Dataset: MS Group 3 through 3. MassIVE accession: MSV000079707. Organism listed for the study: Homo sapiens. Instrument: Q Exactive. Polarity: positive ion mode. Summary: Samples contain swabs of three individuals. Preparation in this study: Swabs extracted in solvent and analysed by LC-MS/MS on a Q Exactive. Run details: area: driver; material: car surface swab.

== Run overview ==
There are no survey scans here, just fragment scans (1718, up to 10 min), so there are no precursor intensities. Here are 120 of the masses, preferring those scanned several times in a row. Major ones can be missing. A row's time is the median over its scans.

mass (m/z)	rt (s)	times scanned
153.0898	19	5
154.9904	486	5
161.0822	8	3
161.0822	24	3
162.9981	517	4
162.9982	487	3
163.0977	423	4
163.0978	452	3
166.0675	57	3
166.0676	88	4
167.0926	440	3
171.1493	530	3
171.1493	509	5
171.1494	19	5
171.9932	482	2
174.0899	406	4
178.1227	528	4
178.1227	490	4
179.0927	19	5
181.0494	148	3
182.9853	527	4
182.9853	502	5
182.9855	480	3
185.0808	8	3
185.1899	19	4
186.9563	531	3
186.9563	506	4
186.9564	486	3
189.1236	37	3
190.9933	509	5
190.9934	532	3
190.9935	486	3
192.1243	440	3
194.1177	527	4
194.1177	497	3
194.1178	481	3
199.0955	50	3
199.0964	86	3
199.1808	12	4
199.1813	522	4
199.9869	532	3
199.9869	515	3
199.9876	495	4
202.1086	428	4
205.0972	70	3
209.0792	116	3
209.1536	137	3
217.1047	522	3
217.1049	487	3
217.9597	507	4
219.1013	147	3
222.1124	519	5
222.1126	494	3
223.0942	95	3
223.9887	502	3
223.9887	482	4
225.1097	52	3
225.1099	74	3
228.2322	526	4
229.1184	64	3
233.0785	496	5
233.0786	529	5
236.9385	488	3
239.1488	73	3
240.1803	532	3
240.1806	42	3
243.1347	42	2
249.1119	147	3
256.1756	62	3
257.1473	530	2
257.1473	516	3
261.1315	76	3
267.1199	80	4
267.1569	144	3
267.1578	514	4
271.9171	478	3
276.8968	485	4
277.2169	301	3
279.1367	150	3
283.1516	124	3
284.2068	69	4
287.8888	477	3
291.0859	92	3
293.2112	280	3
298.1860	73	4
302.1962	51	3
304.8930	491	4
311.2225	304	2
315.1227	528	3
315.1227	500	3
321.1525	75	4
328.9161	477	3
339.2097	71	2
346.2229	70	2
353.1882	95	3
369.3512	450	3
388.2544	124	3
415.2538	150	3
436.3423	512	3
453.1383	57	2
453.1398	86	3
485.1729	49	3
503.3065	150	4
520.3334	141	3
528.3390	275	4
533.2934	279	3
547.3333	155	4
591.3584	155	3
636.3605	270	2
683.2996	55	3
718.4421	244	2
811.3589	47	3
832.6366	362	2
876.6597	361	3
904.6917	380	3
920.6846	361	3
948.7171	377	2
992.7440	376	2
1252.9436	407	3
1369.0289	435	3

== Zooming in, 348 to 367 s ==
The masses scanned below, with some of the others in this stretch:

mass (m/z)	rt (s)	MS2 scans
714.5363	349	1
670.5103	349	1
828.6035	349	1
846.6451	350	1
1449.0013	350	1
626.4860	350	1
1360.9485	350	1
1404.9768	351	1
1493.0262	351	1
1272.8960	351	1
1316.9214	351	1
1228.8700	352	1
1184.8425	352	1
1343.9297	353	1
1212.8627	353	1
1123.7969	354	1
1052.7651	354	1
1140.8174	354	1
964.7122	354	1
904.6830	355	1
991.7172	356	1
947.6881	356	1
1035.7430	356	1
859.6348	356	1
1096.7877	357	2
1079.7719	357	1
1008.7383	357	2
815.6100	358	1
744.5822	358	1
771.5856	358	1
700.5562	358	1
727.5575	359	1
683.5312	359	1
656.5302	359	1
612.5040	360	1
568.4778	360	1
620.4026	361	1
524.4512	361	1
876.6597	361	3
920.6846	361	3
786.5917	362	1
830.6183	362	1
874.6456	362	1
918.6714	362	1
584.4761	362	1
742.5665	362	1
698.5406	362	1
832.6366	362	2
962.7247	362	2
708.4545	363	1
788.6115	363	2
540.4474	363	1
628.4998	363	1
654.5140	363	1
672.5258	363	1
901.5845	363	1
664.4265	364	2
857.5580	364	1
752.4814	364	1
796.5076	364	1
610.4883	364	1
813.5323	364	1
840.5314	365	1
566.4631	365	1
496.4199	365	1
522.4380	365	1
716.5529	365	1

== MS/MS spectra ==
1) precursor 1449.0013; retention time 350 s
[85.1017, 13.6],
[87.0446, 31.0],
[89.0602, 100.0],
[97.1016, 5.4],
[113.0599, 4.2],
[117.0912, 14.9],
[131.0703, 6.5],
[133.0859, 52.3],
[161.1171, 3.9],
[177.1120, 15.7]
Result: Fragments with one fitting formula: 117.0912 C6H13O2+, 97.1016 C7H13+, 89.0602 C4H9O2+, 87.0446 C4H7O2+, 85.1017 C6H13+.

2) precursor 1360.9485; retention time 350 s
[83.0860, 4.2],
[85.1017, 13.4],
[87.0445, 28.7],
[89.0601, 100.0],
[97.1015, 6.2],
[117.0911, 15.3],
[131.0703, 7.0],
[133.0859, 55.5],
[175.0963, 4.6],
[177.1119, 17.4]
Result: Ion C66H138NO26+, likely [M+NH4]+ of C66H134O26; structure open. Estimated probability 0.73.
Peak assignments:
m/z 83.0860 C6H11+
m/z 85.1017 C6H13+
m/z 87.0445 C4H7O2+
m/z 89.0601 C4H9O2+
m/z 97.1015 C7H13+
m/z 117.0911 C6H13O2+
m/z 131.0703 C6H11O3+
m/z 175.0963 C8H15O4+
Ranked candidates for C66H134O26 [M+NH4]+:
CCCCCCCCCCCCCCCCOCCOCCOCCOCCOCCOCCOCCOCCOCCOCCOCCOCCOCCOCCOCCOCCOCCOCCOCCOCCOCCOCCOCCOCCOCCO 48%
not listed 52%

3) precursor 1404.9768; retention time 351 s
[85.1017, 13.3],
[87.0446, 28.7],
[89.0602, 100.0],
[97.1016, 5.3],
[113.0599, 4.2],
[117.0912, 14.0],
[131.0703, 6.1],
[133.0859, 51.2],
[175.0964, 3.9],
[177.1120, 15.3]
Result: Fragments with one fitting formula: 117.0912 C6H13O2+, 97.1016 C7H13+, 89.0602 C4H9O2+, 87.0446 C4H7O2+, 85.1017 C6H13+.

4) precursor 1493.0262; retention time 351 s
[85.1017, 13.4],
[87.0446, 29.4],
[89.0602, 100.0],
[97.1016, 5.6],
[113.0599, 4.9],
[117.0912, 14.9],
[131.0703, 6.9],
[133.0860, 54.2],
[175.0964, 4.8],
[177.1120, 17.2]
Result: Fragments with one fitting formula: 131.0703 C6H11O3+, 117.0912 C6H13O2+, 97.1016 C7H13+, 89.0602 C4H9O2+, 87.0446 C4H7O2+, 85.1017 C6H13+.

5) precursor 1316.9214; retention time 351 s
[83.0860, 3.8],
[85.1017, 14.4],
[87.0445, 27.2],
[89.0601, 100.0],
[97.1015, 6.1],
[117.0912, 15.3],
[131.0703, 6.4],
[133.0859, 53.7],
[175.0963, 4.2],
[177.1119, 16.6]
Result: Tentatively CCCCCCCCCCCCCCCCOCCOCCOCCOCCOCCOCCOCCOCCOCCOCCOCCOCCOCCOCCOCCOCCOCCOCCOCCOCCOCCOCCOCCOCCO or a related isomer (C64H130O25, [M+NH4]+). Estimated probability 0.53.
Peak assignments:
m/z 85.1017 C6H13+
m/z 87.0445 C4H7O2+
m/z 89.0601 C4H9O2+
m/z 97.1015 C7H13+
m/z 117.0912 C6H13O2+
m/z 131.0703 C6H11O3+
m/z 175.0963 C8H15O4+

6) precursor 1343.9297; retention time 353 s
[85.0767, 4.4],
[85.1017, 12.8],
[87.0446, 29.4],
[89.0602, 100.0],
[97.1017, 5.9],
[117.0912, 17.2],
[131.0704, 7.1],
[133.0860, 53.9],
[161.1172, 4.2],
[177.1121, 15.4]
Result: Best ion formula, uncertain: C66H135O26+. This ion alone may not settle the call. Estimated probability 0.53.
Peak assignments:
m/z 85.1017 C6H13+
m/z 87.0446 C4H7O2+
m/z 89.0602 C4H9O2+
m/z 97.1017 C7H13+
m/z 117.0912 C6H13O2+
m/z 131.0704 C6H11O3+
m/z 161.1172 C8H17O3+

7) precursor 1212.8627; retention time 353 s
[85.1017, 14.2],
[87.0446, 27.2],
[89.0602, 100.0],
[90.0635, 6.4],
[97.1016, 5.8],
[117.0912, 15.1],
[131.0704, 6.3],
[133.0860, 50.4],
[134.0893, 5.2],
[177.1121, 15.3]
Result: Fragments with one fitting formula: 131.0704 C6H11O3+, 117.0912 C6H13O2+, 97.1016 C7H13+, 89.0602 C4H9O2+, 87.0446 C4H7O2+, 85.1017 C6H13+.

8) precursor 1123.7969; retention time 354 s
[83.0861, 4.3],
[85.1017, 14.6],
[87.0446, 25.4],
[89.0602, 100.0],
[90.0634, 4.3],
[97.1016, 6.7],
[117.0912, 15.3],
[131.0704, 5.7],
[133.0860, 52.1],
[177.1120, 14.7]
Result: Best ion formula, uncertain: C56H115O21+. This ion alone may not settle the call. Estimated probability 0.70.
Peak assignments:
m/z 83.0861 C6H11+
m/z 85.1017 C6H13+
m/z 87.0446 C4H7O2+
m/z 89.0602 C4H9O2+
m/z 97.1016 C7H13+
m/z 117.0912 C6H13O2+
m/z 131.0704 C6H11O3+

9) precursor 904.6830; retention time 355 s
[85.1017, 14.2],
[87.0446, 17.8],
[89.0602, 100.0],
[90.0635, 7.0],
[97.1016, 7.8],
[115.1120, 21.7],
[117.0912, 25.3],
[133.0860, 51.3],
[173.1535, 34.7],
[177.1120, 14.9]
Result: Fragments with one fitting formula: 117.0912 C6H13O2+, 115.1120 C7H15O+, 97.1016 C7H13+, 89.0602 C4H9O2+, 87.0446 C4H7O2+, 85.1017 C6H13+.

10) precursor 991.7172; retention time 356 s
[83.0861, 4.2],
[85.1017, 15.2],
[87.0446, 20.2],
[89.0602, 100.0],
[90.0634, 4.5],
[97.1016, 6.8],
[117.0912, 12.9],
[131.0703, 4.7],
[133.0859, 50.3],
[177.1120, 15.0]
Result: Best ion formula, uncertain: C50H103O18+. This ion alone may not settle the call. Estimated probability 0.74.
Peak assignments:
m/z 83.0861 C6H11+
m/z 85.1017 C6H13+
m/z 87.0446 C4H7O2+
m/z 89.0602 C4H9O2+
m/z 97.1016 C7H13+
m/z 117.0912 C6H13O2+
m/z 131.0703 C6H11O3+

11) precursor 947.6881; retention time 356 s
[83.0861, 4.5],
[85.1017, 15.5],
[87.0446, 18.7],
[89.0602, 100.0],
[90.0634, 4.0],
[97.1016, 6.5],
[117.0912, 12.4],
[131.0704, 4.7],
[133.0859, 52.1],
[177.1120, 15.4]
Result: Composition C48H99O17+; not identified further. This ion alone may not settle the call. Estimated probability 0.94.
Peak assignments:
m/z 83.0861 C6H11+
m/z 85.1017 C6H13+
m/z 87.0446 C4H7O2+
m/z 89.0602 C4H9O2+
m/z 97.1016 C7H13+
m/z 117.0912 C6H13O2+
m/z 131.0704 C6H11O3+

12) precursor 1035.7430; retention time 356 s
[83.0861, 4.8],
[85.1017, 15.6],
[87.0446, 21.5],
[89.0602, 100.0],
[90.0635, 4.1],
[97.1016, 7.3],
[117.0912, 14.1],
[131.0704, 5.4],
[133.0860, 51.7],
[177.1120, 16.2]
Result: Best ion formula, uncertain: C52H107O19+. This ion alone may not settle the call. Estimated probability 0.70.
Peak assignments:
m/z 83.0861 C6H11+
m/z 85.1017 C6H13+
m/z 87.0446 C4H7O2+
m/z 89.0602 C4H9O2+
m/z 97.1016 C7H13+
m/z 117.0912 C6H13O2+
m/z 131.0704 C6H11O3+

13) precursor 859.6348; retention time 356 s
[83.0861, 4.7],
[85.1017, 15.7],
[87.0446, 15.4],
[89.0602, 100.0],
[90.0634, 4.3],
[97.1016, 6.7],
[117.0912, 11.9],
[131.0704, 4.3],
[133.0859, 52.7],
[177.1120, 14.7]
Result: Composition C44H91O15+; not identified further. This ion alone may not settle the call. Estimated probability 0.94.
Peak assignments:
m/z 83.0861 C6H11+
m/z 85.1017 C6H13+
m/z 87.0446 C4H7O2+
m/z 89.0602 C4H9O2+
m/z 97.1016 C7H13+
m/z 117.0912 C6H13O2+
m/z 131.0704 C6H11O3+

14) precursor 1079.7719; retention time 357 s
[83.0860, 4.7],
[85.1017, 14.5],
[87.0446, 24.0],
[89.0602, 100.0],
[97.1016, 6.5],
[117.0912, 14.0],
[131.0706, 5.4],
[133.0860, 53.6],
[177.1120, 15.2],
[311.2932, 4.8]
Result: Fragments with one fitting formula: 131.0706 C6H11O3+, 117.0912 C6H13O2+, 97.1016 C7H13+, 89.0602 C4H9O2+, 87.0446 C4H7O2+, 85.1017 C6H13+.

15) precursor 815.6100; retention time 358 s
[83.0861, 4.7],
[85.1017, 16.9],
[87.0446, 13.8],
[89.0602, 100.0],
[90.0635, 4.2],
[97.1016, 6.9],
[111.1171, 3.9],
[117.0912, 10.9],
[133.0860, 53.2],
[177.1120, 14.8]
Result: Best ion formula, uncertain: C42H87O14+. This ion alone may not settle the call. Estimated probability 0.81.
Peak assignments:
m/z 83.0861 C6H11+
m/z 85.1017 C6H13+
m/z 87.0446 C4H7O2+
m/z 89.0602 C4H9O2+
m/z 97.1016 C7H13+
m/z 117.0912 C6H13O2+

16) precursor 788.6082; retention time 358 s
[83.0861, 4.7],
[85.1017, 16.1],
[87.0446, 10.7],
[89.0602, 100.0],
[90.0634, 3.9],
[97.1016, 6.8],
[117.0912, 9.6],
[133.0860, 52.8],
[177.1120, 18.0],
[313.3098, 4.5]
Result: Tentatively CCCCCCCCCCCCCCCCOCCOCCOCCOCCOCCOCCOCCOCCOCCOCCOCCOCCO or a related isomer (C40H82O13, [M+NH4]+). Estimated probability 0.52. Class: Organooxygen compounds.
Peak assignments:
m/z 83.0861 C6H11+
m/z 85.1017 C6H13+
m/z 87.0446 C4H7O2+
m/z 89.0602 C4H9O2+
m/z 97.1016 C7H13+
m/z 117.0912 C6H13O2+
m/z 313.3098 C20H41O2+
Ranked candidates for C40H82O13 [M+NH4]+:
CCCCCCCCCCCCCCCCOCCOCCOCCOCCOCCOCCOCCOCCOCCOCCOCCOCCO 38%
CCCCCCCCC(CCCCCC)COCCOCCOCCOCCOCCOCCOCCOCCOCCOCCOCCOCCO 5%
CCCCCCCCCCCCC(CC)COCCOCCOCCOCCOCCOCCOCCOCCOCCOCCOCCOCCO 4%
not listed 53%

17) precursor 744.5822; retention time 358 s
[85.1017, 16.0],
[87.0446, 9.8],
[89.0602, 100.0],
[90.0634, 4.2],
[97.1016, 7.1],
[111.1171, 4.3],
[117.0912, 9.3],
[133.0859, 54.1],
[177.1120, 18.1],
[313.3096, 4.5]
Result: Tentatively CCCCCCCCCCCCCCCCOCCOCCOCCOCCOCCOCCOCCOCCOCCOCCOCCO or a related isomer (C38H78O12, [M+NH4]+). Estimated probability 0.62. Class: Organooxygen compounds.
Peak assignments:
m/z 85.1017 C6H13+
m/z 87.0446 C4H7O2+
m/z 89.0602 C4H9O2+
m/z 97.1016 C7H13+
m/z 111.1171 C8H15+
m/z 117.0912 C6H13O2+
m/z 313.3096 C20H41O2+

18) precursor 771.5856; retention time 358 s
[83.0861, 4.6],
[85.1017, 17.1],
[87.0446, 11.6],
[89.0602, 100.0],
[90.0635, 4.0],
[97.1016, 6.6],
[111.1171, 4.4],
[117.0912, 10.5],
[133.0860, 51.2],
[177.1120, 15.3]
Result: Appears at about the same time as scan 16, and together they fit one molecule, C40H82O13, as [M+NH4]+ there and [M+H]+ here. The ion is then C40H83O13+.
Peak assignments:
m/z 83.0861 C6H11+
m/z 85.1017 C6H13+
m/z 87.0446 C4H7O2+
m/z 89.0602 C4H9O2+
m/z 97.1016 C7H13+
m/z 111.1171 C8H15+
m/z 117.0912 C6H13O2+

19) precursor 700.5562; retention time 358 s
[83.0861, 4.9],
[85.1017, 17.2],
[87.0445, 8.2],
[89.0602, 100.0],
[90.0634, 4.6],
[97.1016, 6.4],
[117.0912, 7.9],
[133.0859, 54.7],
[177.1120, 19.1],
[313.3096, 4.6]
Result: Tentatively CCCCCCCCCCCCCCCCOCCOCCOCCOCCOCCOCCOCCOCCOCCOCCO or a related isomer (C36H74O11, [M+NH4]+). Estimated probability 0.51.
Peak assignments:
m/z 83.0861 C6H11+
m/z 85.1017 C6H13+
m/z 87.0445 C4H7O2+
m/z 89.0602 C4H9O2+
m/z 97.1016 C7H13+
m/z 117.0912 C6H13O2+
m/z 313.3096 C20H41O2+

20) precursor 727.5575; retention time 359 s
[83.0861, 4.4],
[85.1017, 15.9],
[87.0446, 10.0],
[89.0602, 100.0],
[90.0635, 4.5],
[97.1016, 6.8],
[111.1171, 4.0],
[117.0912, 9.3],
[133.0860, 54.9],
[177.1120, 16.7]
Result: Appears at about the same time as scan 17, and together they fit one molecule, C38H78O12, as [M+NH4]+ there and [M+H]+ here. The ion is then C38H79O12+.
Peak assignments:
m/z 83.0861 C6H11+
m/z 85.1017 C6H13+
m/z 87.0446 C4H7O2+
m/z 89.0602 C4H9O2+
m/z 97.1016 C7H13+
m/z 111.1171 C8H15+
m/z 117.0912 C6H13O2+

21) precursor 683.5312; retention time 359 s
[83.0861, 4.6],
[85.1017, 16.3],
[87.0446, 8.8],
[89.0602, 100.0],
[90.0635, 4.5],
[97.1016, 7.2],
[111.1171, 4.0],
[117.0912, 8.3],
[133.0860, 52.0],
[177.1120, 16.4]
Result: Comes out with scan 19, and the two masses fit one molecule, C36H74O11, as [M+NH4]+ there and [M+H]+ here. That would make the ion C36H75O11+.
Peak assignments:
m/z 83.0861 C6H11+
m/z 85.1017 C6H13+
m/z 87.0446 C4H7O2+
m/z 89.0602 C4H9O2+
m/z 97.1016 C7H13+
m/z 111.1171 C8H15+
m/z 117.0912 C6H13O2+

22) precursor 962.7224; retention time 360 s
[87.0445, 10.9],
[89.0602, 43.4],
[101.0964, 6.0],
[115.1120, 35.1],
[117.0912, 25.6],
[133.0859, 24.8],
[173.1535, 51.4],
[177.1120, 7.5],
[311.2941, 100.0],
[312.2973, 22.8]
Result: Fragments with one fitting formula: 117.0912 C6H13O2+, 115.1120 C7H15O+, 101.0964 C6H13O+, 89.0602 C4H9O2+, 87.0445 C4H7O2+.

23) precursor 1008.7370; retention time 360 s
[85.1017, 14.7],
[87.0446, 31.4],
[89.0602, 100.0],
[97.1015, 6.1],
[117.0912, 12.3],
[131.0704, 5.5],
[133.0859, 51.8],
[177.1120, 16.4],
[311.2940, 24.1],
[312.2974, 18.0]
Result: Tentatively CCCCCCCCCCCCCCCCOCCOCCOCCOCCOCCOCCOCCOCCOCCOCCOCCOCCOCCOCCOCCOCCOCCO or a related isomer (C50H102O18, [M+NH4]+). Estimated probability 0.55.
Peak assignments:
m/z 85.1017 C6H13+
m/z 87.0446 C4H7O2+
m/z 89.0602 C4H9O2+
m/z 97.1015 C7H13+
m/z 117.0912 C6H13O2+
m/z 131.0704 C6H11O3+
m/z 311.2940 C20H39O2+

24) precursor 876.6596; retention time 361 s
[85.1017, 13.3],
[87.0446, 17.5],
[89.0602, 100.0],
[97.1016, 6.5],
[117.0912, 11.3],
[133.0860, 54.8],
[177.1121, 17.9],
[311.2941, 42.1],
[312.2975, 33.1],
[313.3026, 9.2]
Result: Tentatively CCCCCCCCCCCCCCCCOCCOCCOCCOCCOCCOCCOCCOCCOCCOCCOCCOCCOCCOCCO or a related isomer (C44H90O15, [M+NH4]+). Estimated probability 0.52. Class: Organooxygen compounds.
Peak assignments:
m/z 85.1017 C6H13+
m/z 87.0446 C4H7O2+
m/z 89.0602 C4H9O2+
m/z 97.1016 C7H13+
m/z 117.0912 C6H13O2+
m/z 311.2941 C20H39O2+
Ranked candidates for C44H90O15 [M+NH4]+:
CCCCCCCCCCCCCCCCOCCOCCOCCOCCOCCOCCOCCOCCOCCOCCOCCOCCOCCOCCO 43%
not listed 57%

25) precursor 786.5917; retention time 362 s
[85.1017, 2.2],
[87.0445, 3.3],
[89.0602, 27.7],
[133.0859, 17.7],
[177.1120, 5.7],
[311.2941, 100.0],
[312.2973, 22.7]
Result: Tentatively CCCCCCCCCCCCCCCCCC(=O)OCCOCCOCCOCCOCCOCCOCCOCCOCCOCCOCCO or a related isomer (C40H80O13, [M+NH4]+). Estimated probability 0.68.
Peak assignments:
m/z 89.0602 C4H9O2+
m/z 311.2941 C20H39O2+

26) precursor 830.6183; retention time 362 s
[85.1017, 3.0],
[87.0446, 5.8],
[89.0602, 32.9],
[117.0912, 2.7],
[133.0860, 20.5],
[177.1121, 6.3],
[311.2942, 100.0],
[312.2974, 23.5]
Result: Likely CCCCCCCCCCCCCCCCCC(=O)OCCOCCOCCOCCOCCOCCOCCOCCOCCOCCOCCOCCO or a close isomer (C42H84O14, [M+NH4]+). Estimated probability 0.73. Class: Fatty Acyls.
Peak assignments:
m/z 87.0446 C4H7O2+
m/z 89.0602 C4H9O2+
m/z 311.2942 C20H39O2+

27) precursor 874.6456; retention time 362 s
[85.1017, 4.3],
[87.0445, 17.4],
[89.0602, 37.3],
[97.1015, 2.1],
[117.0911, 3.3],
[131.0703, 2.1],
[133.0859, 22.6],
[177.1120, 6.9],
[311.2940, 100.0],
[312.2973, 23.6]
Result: Ion C44H92NO15+, likely [M+NH4]+ of C44H88O15; structure open. Estimated probability 0.89.
Peak assignments:
m/z 85.1017 C6H13+
m/z 87.0445 C4H7O2+
m/z 89.0602 C4H9O2+
m/z 311.2940 C20H39O2+
Ranked candidates for C44H88O15 [M+NH4]+:
CCCCCCCCCCCCCCCCCC(=O)OCCOCCOCCOCCOCCOCCOCCOCCOCCOCCOCCOCCOCCO (in silico) 22%
not listed 78%

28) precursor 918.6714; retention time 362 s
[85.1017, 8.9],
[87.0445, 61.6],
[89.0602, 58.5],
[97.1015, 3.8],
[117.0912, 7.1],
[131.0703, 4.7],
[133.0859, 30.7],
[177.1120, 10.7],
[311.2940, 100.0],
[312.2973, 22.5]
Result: Tentatively CCCCCCCCCCCCCCCCCC(=O)OCCOCCOCCOCCOCCOCCOCCOCCOCCOCCOCCOCCOCCOCCO or a related isomer (C46H92O16, [M+NH4]+). Estimated probability 0.69. Class: Fatty Acyls.
Peak assignments:
m/z 85.1017 C6H13+
m/z 87.0445 C4H7O2+
m/z 89.0602 C4H9O2+
m/z 117.0912 C6H13O2+
m/z 131.0703 C6H11O3+
m/z 311.2940 C20H39O2+

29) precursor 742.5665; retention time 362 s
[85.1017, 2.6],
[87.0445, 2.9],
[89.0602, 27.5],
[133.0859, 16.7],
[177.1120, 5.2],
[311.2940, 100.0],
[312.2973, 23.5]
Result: Tentatively CCCCCCCCCCCCCCCCCC(=O)OCCOCCOCCOCCOCCOCCOCCOCCOCCOCCO or a related isomer (C38H76O12, [M+NH4]+). Estimated probability 0.69. Class: Fatty Acyls.
Peak assignments:
m/z 89.0602 C4H9O2+
m/z 311.2940 C20H39O2+

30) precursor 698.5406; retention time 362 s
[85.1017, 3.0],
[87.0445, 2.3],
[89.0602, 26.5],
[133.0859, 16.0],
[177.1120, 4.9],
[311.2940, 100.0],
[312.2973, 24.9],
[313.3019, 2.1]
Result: Likely CCCCCCCCCCCCCCCCCC(=O)OCCOCCOCCOCCOCCOCCOCCOCCOCCO or a close isomer (C36H72O11, [M+NH4]+). Estimated probability 0.74.
Peak assignments:
m/z 89.0602 C4H9O2+
m/z 311.2940 C20H39O2+

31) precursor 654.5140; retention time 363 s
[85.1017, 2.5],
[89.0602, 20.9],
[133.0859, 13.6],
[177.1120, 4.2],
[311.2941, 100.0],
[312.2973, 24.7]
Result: Likely CCCCCCCCCCCCCCCCCC(=O)OCCOCCOCCOCCOCCOCCOCCOCCO or a close isomer (C34H68O10, [M+NH4]+). Estimated probability 0.74.
Peak assignments:
m/z 311.2941 C20H39O2+

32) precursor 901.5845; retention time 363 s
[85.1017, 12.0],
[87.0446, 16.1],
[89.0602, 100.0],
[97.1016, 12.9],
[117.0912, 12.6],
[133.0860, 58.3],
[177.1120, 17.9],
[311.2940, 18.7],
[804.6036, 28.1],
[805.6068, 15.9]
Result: Elutes with scan 27, and the two masses fit one molecule, C44H88O15, as [M+NH4]+ there and [M+2Na-H]+ here. From this scan alone: Fragments with one fitting formula: 117.0912 C6H13O2+, 97.1016 C7H13+, 89.0602 C4H9O2+, 87.0446 C4H7O2+, 85.1017 C6H13+.

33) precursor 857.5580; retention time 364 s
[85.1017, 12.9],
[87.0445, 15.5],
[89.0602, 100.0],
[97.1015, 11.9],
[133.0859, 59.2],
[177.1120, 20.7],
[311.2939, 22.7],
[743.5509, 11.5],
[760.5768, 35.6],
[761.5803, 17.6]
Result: Appears at about the same time as scan 26, and the two masses fit one molecule, C42H84O14, as [M+NH4]+ there and [M+2Na-H]+ here. Going by this scan only: Fragments with one fitting formula: 97.1015 C7H13+, 89.0602 C4H9O2+, 87.0445 C4H7O2+, 85.1017 C6H13+.

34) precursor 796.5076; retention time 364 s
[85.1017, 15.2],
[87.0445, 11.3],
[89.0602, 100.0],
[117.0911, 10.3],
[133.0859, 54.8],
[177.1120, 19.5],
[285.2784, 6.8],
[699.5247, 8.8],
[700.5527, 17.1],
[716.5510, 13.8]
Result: Tentatively CCCCCCCCCCCCCCOCCOCCOCCOCCOCCOCCOCCOCCOCCOCCOCCOS(=O)(=O)O or a related isomer (C36H74O15S, [M+NH4]+). Estimated probability 0.56.
Peak assignments:
m/z 85.1017 C6H13+
m/z 87.0445 C4H7O2+
m/z 89.0602 C4H9O2+
m/z 117.0911 C6H13O2+
m/z 285.2784 C18H37O2+
m/z 699.5247 C36H75O12+ (H3NO3S lost)

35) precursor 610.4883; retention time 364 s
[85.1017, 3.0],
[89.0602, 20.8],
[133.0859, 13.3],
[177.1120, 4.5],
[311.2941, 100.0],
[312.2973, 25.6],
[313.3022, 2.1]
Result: Tentatively CCCCCCCCCCCCCCCCCC(=O)OCCOCCOCCOCCOCCOCCOCCO or a related isomer (C32H64O9, [M+NH4]+). Estimated probability 0.57. Class: Fatty Acyls.
Peak assignments:
m/z 311.2941 C20H39O2+

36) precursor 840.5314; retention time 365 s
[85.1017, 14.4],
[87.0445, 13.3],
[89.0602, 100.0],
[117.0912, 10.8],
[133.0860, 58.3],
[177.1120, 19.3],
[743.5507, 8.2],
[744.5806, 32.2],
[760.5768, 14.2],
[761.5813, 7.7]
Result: Tentatively CCCCCCCCCCCCCCOCCOCCOCCOCCOCCOCCOCCOCCOCCOCCOCCOCCOS(=O)(=O)O or a related isomer (C38H78O16S, [M+NH4]+). Estimated probability 0.63.
Peak assignments:
m/z 85.1017 C6H13+
m/z 87.0445 C4H7O2+
m/z 89.0602 C4H9O2+
m/z 117.0912 C6H13O2+
m/z 743.5507 C38H79O13+ (H3NO3S lost)

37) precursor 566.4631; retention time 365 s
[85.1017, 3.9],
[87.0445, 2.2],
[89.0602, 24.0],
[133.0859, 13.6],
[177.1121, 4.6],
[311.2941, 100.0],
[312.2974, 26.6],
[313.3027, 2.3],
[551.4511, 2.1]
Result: Likely CCCCCCCCCCCCCCCCCC(=O)OCCOCCOCCOCCOCCOCCO or a close isomer (C30H60O8, [M+NH4]+). Estimated probability 0.71. Class: Fatty Acyls.
Peak assignments:
m/z 311.2941 C20H39O2+

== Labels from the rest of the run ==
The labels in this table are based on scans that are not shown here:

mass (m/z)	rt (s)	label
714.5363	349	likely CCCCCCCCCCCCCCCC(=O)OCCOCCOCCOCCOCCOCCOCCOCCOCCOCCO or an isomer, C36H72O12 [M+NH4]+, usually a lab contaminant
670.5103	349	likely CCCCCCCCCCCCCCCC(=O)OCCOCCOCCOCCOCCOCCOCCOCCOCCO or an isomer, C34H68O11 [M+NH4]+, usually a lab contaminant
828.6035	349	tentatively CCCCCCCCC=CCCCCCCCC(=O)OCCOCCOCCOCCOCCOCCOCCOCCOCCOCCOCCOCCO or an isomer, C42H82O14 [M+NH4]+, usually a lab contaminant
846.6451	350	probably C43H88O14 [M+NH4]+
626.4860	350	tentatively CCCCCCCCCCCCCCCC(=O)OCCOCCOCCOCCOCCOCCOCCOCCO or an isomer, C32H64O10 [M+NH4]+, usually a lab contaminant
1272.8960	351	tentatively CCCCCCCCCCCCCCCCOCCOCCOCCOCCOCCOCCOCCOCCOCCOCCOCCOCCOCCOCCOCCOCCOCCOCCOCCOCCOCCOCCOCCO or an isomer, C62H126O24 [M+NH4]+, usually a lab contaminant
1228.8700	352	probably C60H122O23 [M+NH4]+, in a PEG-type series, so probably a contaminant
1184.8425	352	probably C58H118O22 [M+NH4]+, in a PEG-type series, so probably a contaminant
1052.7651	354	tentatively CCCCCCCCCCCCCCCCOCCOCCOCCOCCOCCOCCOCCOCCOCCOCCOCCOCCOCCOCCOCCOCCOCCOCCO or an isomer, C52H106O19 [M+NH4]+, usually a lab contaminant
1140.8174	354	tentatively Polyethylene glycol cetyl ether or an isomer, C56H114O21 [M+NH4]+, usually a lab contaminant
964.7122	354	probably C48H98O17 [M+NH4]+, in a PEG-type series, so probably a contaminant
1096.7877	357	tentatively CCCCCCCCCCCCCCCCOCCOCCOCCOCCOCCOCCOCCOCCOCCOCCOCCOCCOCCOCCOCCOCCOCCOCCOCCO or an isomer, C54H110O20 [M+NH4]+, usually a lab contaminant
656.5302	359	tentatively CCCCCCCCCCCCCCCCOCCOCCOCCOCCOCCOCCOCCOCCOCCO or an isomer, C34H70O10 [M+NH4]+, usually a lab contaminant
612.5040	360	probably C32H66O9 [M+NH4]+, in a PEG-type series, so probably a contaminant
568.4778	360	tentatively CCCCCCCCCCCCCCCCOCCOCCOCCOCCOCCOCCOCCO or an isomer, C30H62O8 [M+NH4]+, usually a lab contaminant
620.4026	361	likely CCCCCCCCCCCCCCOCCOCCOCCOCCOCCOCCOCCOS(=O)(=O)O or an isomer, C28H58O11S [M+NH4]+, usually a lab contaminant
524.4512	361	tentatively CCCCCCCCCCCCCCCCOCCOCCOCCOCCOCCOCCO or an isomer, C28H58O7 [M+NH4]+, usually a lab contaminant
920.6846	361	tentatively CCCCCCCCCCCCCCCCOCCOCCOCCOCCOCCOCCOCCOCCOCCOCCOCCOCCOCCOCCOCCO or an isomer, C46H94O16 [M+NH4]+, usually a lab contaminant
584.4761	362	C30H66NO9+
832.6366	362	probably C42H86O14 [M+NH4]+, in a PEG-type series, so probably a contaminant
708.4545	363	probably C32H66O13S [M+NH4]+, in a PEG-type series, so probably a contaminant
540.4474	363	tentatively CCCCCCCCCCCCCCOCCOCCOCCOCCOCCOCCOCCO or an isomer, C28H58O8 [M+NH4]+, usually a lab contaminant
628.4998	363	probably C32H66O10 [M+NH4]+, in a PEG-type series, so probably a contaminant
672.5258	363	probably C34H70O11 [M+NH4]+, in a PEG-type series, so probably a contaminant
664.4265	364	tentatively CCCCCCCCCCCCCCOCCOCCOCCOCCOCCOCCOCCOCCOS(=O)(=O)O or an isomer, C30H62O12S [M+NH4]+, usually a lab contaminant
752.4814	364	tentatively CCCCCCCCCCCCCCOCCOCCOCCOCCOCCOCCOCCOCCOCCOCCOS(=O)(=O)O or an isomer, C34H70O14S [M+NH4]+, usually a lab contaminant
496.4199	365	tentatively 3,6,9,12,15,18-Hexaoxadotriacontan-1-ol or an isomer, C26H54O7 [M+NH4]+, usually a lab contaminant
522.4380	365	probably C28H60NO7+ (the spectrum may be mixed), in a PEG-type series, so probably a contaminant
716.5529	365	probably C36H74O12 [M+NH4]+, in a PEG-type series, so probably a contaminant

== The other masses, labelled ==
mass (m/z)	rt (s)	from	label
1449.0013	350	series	likely a PEG-type polymer or detergent, in a series 44.026 Da apart in neutral mass
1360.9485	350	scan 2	probably C66H134O26 [M+NH4]+, in a PEG-type series, so probably a contaminant
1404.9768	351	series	likely a PEG-type polymer or detergent, in a series 44.026 Da apart in neutral mass
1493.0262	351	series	likely a PEG-type polymer or detergent, in a series 44.026 Da apart in neutral mass
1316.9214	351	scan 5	tentatively CCCCCCCCCCCCCCCCOCCOCCOCCOCCOCCOCCOCCOCCOCCOCCOCCOCCOCCOCCOCCOCCOCCOCCOCCOCCOCCOCCOCCOCCO or an isomer, C64H130O25 [M+NH4]+, usually a lab contaminant
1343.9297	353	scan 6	tentatively C66H135O26+
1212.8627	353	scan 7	unknown
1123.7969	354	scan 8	tentatively C56H115O21+
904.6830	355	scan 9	unknown
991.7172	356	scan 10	tentatively C50H103O18+
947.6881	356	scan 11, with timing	probably [M+H]+ of the molecule that gives 964.7122 (C48H98O17), in a PEG-type series, so probably a contaminant
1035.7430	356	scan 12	tentatively C52H107O19+
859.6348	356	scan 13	probably C44H91O15+
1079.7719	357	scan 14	unknown
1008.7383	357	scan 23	tentatively CCCCCCCCCCCCCCCCOCCOCCOCCOCCOCCOCCOCCOCCOCCOCCOCCOCCOCCOCCOCCOCCOCCO or an isomer, C50H102O18 [M+NH4]+, usually a lab contaminant
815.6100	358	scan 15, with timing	probably [M+H]+ of the molecule that gives 832.6366 (C42H86O14), in a PEG-type series, so probably a contaminant
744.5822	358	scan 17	tentatively CCCCCCCCCCCCCCCCOCCOCCOCCOCCOCCOCCOCCOCCOCCOCCOCCO or an isomer, C38H78O12 [M+NH4]+, usually a lab contaminant
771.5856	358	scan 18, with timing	probably [M+H]+ of the molecule that gives 788.6115 (C40H82O13), usually a lab contaminant
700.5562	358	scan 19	tentatively CCCCCCCCCCCCCCCCOCCOCCOCCOCCOCCOCCOCCOCCOCCOCCO or an isomer, C36H74O11 [M+NH4]+, usually a lab contaminant
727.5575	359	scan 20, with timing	probably [M+H]+ of the molecule that gives 744.5822 (C38H78O12), usually a lab contaminant
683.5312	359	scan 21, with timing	probably [M+H]+ of the molecule that gives 700.5562 (C36H74O11), usually a lab contaminant
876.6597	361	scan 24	tentatively CCCCCCCCCCCCCCCCOCCOCCOCCOCCOCCOCCOCCOCCOCCOCCOCCOCCOCCOCCO or an isomer, C44H90O15 [M+NH4]+, usually a lab contaminant
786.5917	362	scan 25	tentatively CCCCCCCCCCCCCCCCCC(=O)OCCOCCOCCOCCOCCOCCOCCOCCOCCOCCOCCO or an isomer, C40H80O13 [M+NH4]+, usually a lab contaminant
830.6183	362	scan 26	likely CCCCCCCCCCCCCCCCCC(=O)OCCOCCOCCOCCOCCOCCOCCOCCOCCOCCOCCOCCO or an isomer, C42H84O14 [M+NH4]+, usually a lab contaminant
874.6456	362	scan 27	probably C44H88O15 [M+NH4]+, in a PEG-type series, so probably a contaminant
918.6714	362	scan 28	tentatively CCCCCCCCCCCCCCCCCC(=O)OCCOCCOCCOCCOCCOCCOCCOCCOCCOCCOCCOCCOCCOCCO or an isomer, C46H92O16 [M+NH4]+, usually a lab contaminant
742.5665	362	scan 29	tentatively CCCCCCCCCCCCCCCCCC(=O)OCCOCCOCCOCCOCCOCCOCCOCCOCCOCCO or an isomer, C38H76O12 [M+NH4]+, usually a lab contaminant
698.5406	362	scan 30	likely CCCCCCCCCCCCCCCCCC(=O)OCCOCCOCCOCCOCCOCCOCCOCCOCCO or an isomer, C36H72O11 [M+NH4]+, usually a lab contaminant
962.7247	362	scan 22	unknown
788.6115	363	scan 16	tentatively CCCCCCCCCCCCCCCCOCCOCCOCCOCCOCCOCCOCCOCCOCCOCCOCCOCCO or an isomer, C40H82O13 [M+NH4]+, usually a lab contaminant
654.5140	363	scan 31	likely CCCCCCCCCCCCCCCCCC(=O)OCCOCCOCCOCCOCCOCCOCCOCCO or an isomer, C34H68O10 [M+NH4]+, usually a lab contaminant
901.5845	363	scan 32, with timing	probably [M+2Na-H]+ of the molecule that gives 874.6456 (C44H88O15), in a PEG-type series, so probably a contaminant
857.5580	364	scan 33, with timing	probably [M+2Na-H]+ of the molecule that gives 830.6183 (C42H84O14), usually a lab contaminant
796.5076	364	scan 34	tentatively CCCCCCCCCCCCCCOCCOCCOCCOCCOCCOCCOCCOCCOCCOCCOCCOS(=O)(=O)O or an isomer, C36H74O15S [M+NH4]+, usually a lab contaminant
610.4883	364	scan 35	tentatively CCCCCCCCCCCCCCCCCC(=O)OCCOCCOCCOCCOCCOCCOCCO or an isomer, C32H64O9 [M+NH4]+, usually a lab contaminant
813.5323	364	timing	probably [M+2Na-H]+ of the molecule that gives 786.5917 (C40H80O13), usually a lab contaminant
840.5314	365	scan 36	tentatively CCCCCCCCCCCCCCOCCOCCOCCOCCOCCOCCOCCOCCOCCOCCOCCOCCOS(=O)(=O)O or an isomer, C38H78O16S [M+NH4]+, usually a lab contaminant
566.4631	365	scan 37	likely CCCCCCCCCCCCCCCCCC(=O)OCCOCCOCCOCCOCCOCCO or an isomer, C30H60O8 [M+NH4]+, usually a lab contaminant

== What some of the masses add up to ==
- At 354 s, 2 masses probably come from one molecule, C48H98O17, in a PEG-type series, so probably a contaminant: 964.7122 [M+NH4]+ and 947.6881 [M+H]+.
- At 358 s, 2 masses probably come from one molecule, tentatively CCCCCCCCCCCCCCCCOCCOCCOCCOCCOCCOCCOCCOCCOCCOCCOCCO or an isomer (C38H78O12), usually a lab contaminant: 744.5822 [M+NH4]+ and 727.5575 [M+H]+.
- At 358 s, 2 masses probably come from one molecule, tentatively CCCCCCCCCCCCCCCCOCCOCCOCCOCCOCCOCCOCCOCCOCCOCCO or an isomer (C36H74O11), usually a lab contaminant: 700.5562 [M+NH4]+ and 683.5312 [M+H]+.
- At 362 s, 2 masses probably come from one molecule, tentatively CCCCCCCCCCCCCCCCCC(=O)OCCOCCOCCOCCOCCOCCOCCOCCOCCOCCOCCO or an isomer (C40H80O13), usually a lab contaminant: 786.5917 [M+NH4]+ and 813.5323 [M+2Na-H]+.
- At 362 s, 2 masses probably come from one molecule, likely CCCCCCCCCCCCCCCCCC(=O)OCCOCCOCCOCCOCCOCCOCCOCCOCCOCCOCCOCCO or an isomer (C42H84O14), usually a lab contaminant: 830.6183 [M+NH4]+ and 857.5580 [M+2Na-H]+.
- At 362 s, 2 masses probably come from one molecule, C44H88O15, in a PEG-type series, so probably a contaminant: 874.6456 [M+NH4]+ and 901.5845 [M+2Na-H]+.
- At 362 s, 2 masses probably come from one molecule, C42H86O14, in a PEG-type series, so probably a contaminant: 832.6366 [M+NH4]+ and 815.6100 [M+H]+.
- At 363 s, 2 masses probably come from one molecule, tentatively CCCCCCCCCCCCCCCCOCCOCCOCCOCCOCCOCCOCCOCCOCCOCCOCCOCCO or an isomer (C40H82O13), usually a lab contaminant: 788.6115 [M+NH4]+ and 771.5856 [M+H]+.